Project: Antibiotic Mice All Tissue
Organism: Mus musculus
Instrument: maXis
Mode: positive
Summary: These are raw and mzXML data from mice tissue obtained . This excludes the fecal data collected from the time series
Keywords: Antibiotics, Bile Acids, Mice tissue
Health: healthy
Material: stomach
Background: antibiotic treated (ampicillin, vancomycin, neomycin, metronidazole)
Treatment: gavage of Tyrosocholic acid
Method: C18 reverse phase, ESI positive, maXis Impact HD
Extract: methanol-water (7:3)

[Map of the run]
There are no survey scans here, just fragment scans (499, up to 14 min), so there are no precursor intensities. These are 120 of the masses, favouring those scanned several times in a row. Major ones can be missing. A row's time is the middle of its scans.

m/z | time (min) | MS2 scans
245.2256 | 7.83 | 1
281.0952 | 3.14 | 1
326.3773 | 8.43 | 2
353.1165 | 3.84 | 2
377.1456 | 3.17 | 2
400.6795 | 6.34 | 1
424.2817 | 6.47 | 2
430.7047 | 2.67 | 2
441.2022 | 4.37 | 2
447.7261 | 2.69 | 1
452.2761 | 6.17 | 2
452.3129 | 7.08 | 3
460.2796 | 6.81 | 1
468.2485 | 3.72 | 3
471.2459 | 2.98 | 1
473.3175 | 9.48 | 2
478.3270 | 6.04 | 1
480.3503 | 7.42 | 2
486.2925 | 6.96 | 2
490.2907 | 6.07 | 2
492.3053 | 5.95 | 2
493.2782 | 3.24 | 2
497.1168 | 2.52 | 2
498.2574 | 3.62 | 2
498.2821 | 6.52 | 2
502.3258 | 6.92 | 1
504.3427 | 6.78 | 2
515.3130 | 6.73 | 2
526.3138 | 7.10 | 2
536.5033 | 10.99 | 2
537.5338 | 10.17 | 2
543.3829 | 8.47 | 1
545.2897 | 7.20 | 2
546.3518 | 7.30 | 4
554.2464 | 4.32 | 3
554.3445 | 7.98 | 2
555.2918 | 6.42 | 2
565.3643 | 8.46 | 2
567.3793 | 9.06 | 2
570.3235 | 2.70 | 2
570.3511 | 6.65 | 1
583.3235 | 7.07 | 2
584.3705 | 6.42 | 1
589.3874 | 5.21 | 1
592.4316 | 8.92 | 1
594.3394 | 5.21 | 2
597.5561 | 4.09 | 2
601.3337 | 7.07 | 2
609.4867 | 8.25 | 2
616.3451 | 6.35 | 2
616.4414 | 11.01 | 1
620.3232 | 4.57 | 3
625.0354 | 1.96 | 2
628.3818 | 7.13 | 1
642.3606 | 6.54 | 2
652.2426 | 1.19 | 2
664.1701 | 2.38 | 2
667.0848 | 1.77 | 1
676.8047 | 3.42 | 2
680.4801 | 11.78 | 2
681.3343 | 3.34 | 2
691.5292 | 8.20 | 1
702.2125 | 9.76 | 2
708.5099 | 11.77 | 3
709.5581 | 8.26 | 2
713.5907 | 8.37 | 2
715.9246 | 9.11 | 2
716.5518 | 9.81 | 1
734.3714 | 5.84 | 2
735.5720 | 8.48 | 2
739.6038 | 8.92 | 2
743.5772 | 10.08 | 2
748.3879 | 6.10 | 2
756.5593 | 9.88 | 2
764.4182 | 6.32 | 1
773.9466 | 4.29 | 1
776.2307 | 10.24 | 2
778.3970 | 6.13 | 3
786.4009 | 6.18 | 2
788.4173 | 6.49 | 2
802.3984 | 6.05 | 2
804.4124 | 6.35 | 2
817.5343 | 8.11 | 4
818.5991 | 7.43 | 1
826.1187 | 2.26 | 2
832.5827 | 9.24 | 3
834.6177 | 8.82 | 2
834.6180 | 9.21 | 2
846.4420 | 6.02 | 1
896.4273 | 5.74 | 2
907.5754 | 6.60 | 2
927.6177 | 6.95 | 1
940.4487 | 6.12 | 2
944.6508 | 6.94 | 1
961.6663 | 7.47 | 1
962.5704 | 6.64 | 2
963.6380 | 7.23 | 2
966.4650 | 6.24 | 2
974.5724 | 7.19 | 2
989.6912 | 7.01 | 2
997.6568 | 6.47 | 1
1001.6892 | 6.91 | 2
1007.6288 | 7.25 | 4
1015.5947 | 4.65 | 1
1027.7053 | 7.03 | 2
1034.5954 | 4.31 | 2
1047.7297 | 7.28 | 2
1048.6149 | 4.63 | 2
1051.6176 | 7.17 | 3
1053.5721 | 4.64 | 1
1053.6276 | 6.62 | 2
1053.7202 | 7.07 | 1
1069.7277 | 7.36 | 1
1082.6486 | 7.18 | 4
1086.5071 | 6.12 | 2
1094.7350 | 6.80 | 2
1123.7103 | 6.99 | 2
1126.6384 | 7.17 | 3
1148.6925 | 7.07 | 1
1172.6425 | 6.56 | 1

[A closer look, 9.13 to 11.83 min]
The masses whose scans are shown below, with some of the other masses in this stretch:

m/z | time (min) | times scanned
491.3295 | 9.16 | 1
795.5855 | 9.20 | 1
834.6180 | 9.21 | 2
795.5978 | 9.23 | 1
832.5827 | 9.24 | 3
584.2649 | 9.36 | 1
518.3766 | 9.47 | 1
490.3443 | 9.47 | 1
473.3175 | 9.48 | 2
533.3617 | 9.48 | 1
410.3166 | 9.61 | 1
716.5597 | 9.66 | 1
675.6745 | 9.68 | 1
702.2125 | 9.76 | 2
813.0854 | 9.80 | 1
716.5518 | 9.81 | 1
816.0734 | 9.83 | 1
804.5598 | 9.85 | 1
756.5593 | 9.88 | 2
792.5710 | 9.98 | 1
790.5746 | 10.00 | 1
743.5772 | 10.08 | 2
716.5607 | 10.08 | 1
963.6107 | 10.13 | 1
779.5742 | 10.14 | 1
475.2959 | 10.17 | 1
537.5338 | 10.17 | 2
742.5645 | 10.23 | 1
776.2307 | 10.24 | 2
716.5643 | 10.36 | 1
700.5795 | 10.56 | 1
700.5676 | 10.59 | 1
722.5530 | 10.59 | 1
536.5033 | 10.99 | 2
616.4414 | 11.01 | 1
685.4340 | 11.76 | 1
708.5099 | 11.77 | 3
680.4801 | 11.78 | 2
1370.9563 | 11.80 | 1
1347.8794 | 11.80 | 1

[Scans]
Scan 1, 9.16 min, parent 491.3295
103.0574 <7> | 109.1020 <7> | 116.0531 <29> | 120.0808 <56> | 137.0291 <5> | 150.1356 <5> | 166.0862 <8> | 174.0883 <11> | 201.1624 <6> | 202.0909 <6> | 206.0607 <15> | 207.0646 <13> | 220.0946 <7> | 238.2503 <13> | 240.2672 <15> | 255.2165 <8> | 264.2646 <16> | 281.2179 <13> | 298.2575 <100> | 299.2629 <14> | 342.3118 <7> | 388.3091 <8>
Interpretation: Small ions: 166.0862 C9H12NO2+, 120.0808 C8H10N+. Possible markers: 120.0808 (phenylalanine immonium).

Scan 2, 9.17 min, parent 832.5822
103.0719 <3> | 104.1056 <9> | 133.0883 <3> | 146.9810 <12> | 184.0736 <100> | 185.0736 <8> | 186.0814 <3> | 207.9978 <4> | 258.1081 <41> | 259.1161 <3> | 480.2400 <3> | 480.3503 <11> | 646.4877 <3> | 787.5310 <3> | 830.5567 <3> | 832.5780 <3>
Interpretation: Likely the lipid PC 40:7 (C48H82NO8P, [M+H]+). This scan alone may not settle the call.
Assigned peaks:
  832.5780: C48H83NO8P+ precursor
  258.1081: C8H21NO6P+
  184.0736: C5H15NO4P+
  104.1056: C5H14NO+

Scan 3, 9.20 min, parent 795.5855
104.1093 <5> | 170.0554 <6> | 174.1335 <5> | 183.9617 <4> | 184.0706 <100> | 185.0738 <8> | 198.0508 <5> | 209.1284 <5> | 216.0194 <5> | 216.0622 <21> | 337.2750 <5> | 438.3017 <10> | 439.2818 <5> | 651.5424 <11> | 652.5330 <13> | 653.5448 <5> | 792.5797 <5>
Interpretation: Best ion formula, uncertain: C41H84N2O10P+.

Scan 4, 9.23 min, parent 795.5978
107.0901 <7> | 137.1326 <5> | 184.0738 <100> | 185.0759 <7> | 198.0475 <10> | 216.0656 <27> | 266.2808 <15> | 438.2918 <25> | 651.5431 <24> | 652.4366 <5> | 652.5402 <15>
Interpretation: Best ion formula, uncertain: C45H84N2O7P+.

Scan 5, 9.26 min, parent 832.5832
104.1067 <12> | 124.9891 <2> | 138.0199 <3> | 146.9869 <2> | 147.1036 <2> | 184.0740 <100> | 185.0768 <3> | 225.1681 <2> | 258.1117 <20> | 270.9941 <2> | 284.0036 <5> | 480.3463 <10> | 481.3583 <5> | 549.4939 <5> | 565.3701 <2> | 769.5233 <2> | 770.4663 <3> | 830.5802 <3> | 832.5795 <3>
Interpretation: Lipid: PC 40:7 (C48H82NO8P, [M+H]+). Sum composition; the individual chains are not resolved.
Assigned peaks:
  832.5795: C48H83NO8P+ precursor
  480.3463: C31H46NO3+
  258.1117: C15H16NO3+
  104.1067: C5H14NO+

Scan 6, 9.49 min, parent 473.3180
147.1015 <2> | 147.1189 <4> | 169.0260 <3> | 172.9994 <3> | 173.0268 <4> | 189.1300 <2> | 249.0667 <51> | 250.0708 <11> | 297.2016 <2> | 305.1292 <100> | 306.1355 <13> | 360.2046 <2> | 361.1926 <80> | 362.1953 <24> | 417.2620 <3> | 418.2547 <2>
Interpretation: Ion C29H46O3P+, likely [M+H]+ of C29H45O3P; structure open. Class: Benzene and substituted derivatives.
Possible structures for C29H45O3P [M+H]+ (probability):
  CC(C)(C)c1ccc(OP(C)(=O)Oc2ccc(C(C)(C)C)cc2C(C)(C)C)c(C(C)(C)C)c1: 25%
  bis(2,4-ditert-butylphenyl) methyl phosphite, COP(Oc1ccc(C(C)(C)C)cc1C(C)(C)C)Oc1ccc(C(C)(C)C)cc1C(C)(C)C: 14%
  Cc1cc(C(C)(C)C)c(OP(O)Oc2ccc(C(C)(C)C)cc2C(C)(C)C)c(C(C)(C)C)c1: 11%
  none of these: 50%
Assigned peaks:
  361.1926: C21H30O3P+ (C8H16 lost)
  305.1292: C17H22O3P+ (C12H24 lost)
  249.0667: C13H14O3P+

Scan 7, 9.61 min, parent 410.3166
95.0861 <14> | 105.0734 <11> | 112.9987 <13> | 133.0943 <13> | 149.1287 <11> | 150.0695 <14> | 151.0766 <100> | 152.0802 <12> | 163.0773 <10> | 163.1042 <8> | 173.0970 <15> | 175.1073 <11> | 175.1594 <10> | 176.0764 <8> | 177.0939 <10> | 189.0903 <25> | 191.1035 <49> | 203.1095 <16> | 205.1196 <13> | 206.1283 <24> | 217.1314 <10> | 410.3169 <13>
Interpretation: Unknown.

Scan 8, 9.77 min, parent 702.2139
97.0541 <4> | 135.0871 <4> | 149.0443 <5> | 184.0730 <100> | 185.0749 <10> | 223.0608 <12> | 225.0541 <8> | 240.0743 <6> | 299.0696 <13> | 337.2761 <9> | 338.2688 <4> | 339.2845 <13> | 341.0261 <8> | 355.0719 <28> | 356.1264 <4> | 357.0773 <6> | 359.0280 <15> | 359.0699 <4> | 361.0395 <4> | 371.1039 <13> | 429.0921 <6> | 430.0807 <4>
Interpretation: Reads as siloxane background ion. This scan alone may not settle the call.

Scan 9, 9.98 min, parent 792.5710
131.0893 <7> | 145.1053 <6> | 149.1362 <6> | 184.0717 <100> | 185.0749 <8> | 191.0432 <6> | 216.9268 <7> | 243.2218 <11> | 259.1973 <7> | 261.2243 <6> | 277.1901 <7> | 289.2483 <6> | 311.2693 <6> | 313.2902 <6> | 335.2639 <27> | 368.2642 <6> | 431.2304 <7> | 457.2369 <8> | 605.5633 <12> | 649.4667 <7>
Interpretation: A weak lead: PC O-38:7, C46H80NO7P, [M+H]+. What was isolated is the M+2 isotope of that ion.

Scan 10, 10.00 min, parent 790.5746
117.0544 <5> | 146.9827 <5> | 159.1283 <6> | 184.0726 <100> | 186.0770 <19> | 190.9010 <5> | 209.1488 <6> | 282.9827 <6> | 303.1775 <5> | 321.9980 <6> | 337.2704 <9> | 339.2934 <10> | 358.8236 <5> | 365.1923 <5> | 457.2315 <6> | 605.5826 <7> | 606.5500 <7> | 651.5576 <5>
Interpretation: Likely the lipid PC O-38:7 (C46H80NO7P, [M+H]+).
Assigned peaks:
  605.5826: C40H77O3+ (C6H4NO4P lost)
  457.2315: C23H38O7P+
  184.0726: C5H15NO4P+
  146.9827: C4H4O4P+
  117.0544: C5H9O3+

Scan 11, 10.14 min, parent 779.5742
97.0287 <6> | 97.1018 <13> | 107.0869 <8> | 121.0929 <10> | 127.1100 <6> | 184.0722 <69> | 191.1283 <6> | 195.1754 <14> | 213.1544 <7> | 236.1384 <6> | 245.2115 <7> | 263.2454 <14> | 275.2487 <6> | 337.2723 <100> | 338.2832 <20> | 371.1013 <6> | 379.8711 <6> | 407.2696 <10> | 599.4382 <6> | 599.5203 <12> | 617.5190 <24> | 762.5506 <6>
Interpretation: Precursor loses C6H10O5 to 617.5190. Small ions: 97.0287 C5H5O2+.

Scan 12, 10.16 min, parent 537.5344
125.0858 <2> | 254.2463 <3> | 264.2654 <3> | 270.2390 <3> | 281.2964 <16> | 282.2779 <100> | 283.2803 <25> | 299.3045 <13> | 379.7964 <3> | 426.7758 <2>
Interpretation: Ion C34H69N2O2+, likely [M+H]+ of C34H68N2O2; structure open. This scan alone may not settle the call.
Possible structures for C34H68N2O2 [M+H]+ (probability):
  N-[2-(hexadecanoylamino)ethyl]hexadecanamide, CCCCCCCCCCCCCCCC(=O)NCCNC(=O)CCCCCCCCCCCCCCC: 45%
  none of these: 55%
Assigned peaks:
  299.3045: C18H39N2O+
  282.2779: C18H36NO+

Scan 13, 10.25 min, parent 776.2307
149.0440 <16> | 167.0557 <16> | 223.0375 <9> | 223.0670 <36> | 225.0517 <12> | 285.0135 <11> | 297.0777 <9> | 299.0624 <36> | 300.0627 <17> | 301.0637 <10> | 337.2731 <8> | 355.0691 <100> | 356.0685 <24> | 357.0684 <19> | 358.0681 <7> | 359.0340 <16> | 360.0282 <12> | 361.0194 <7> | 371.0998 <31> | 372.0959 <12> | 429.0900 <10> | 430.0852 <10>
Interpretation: Reads as siloxane background ion.

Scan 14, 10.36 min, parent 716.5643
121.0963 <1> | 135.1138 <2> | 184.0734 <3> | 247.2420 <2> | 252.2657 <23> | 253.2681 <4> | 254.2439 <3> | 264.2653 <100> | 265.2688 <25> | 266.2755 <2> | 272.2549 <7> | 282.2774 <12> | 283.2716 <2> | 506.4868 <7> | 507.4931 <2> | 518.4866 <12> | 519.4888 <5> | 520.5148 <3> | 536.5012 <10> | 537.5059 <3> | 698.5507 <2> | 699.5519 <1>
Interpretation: Composition C40H78NO9+; not identified further. This scan alone may not settle the call. Much of the strong signal is not assigned to this ion.

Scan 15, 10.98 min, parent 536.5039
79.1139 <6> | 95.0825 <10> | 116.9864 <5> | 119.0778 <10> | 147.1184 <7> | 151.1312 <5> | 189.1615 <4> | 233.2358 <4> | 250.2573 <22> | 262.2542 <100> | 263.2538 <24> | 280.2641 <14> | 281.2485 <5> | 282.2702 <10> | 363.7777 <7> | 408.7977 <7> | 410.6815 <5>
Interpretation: Best ion formula, uncertain: C34H66NO3+. Another ion of the same compound would help confirm this.

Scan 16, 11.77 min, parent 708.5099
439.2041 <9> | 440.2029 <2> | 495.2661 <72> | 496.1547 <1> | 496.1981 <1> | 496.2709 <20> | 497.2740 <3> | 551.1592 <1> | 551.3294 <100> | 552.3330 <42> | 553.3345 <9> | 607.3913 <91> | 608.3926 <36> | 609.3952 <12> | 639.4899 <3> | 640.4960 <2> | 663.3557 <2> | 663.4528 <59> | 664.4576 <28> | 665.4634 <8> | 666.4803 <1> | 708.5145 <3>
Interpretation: Precursor loses C2H7N to 663.4528. Candidate ion formulas, none certain: C44H71NO4P+, score 0.08.

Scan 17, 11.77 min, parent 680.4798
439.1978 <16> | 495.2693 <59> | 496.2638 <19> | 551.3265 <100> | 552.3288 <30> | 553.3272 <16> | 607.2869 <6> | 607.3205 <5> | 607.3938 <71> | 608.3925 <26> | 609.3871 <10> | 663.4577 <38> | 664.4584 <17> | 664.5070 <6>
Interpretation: Best ion formula, uncertain: C42H67NO4P+. This scan alone may not settle the call.

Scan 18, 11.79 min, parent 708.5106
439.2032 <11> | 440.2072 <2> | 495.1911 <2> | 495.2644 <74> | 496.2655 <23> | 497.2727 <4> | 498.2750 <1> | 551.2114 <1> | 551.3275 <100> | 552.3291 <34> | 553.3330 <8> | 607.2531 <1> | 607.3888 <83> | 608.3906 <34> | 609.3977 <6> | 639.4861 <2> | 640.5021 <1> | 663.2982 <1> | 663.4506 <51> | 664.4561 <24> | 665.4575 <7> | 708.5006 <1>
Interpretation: Precursor loses C2H7N to 663.4506. Candidate ion formulas, none certain: C44H71NO4P+, score 0.11.

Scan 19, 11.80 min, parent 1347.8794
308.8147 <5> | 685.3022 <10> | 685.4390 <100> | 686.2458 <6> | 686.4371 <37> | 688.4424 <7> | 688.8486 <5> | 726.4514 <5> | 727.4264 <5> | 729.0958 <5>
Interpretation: Best ion formula, uncertain: C84H126NaO8P2+. Another ion of the same compound would help confirm this. Much of the strong signal is not assigned to this ion.

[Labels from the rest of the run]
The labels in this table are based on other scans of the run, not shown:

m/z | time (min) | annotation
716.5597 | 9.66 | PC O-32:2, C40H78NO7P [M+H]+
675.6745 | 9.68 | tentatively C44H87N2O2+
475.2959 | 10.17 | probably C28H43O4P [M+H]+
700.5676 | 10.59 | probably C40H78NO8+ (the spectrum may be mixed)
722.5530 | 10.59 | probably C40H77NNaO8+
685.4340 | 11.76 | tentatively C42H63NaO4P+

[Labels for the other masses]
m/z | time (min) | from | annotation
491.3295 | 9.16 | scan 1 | unassigned
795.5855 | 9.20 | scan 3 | tentatively C41H84N2O10P+
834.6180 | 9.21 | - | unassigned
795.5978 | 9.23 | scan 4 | tentatively C45H84N2O7P+
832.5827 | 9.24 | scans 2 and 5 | likely PC 40:7, C48H82NO8P [M+H]+
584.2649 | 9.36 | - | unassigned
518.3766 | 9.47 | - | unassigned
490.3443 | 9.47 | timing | probably [M+NH4]+ of the molecule that gives 473.3175 (C29H45O3P)
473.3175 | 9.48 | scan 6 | probably C29H45O3P [M+H]+
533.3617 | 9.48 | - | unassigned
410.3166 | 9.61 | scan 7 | unassigned
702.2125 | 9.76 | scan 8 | probably a siloxane background ion
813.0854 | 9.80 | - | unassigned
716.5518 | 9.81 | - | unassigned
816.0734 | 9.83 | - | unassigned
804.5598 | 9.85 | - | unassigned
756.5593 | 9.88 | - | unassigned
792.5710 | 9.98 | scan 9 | perhaps an isotope peak of C46H81NO7P+
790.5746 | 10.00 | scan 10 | likely PC O-38:7, C46H80NO7P [M+H]+
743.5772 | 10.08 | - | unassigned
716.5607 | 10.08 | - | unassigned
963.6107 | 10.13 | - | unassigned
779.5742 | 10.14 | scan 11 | unassigned
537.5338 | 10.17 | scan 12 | probably C34H68N2O2 [M+H]+
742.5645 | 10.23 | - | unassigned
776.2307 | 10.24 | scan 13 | probably a siloxane background ion
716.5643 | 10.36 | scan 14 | probably C40H78NO9+ (the spectrum may be mixed)
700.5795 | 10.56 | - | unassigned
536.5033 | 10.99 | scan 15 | tentatively C34H66NO3+
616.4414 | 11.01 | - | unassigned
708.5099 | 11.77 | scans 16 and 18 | unassigned
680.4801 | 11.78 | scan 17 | tentatively C42H67NO4P+
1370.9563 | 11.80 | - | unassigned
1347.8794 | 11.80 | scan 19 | tentatively C84H126NaO8P2+ (the spectrum may be mixed)

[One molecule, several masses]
- At 9.48 min, 2 masses probably come from one molecule, C29H45O3P: 473.3175 [M+H]+ and 490.3443 [M+NH4]+.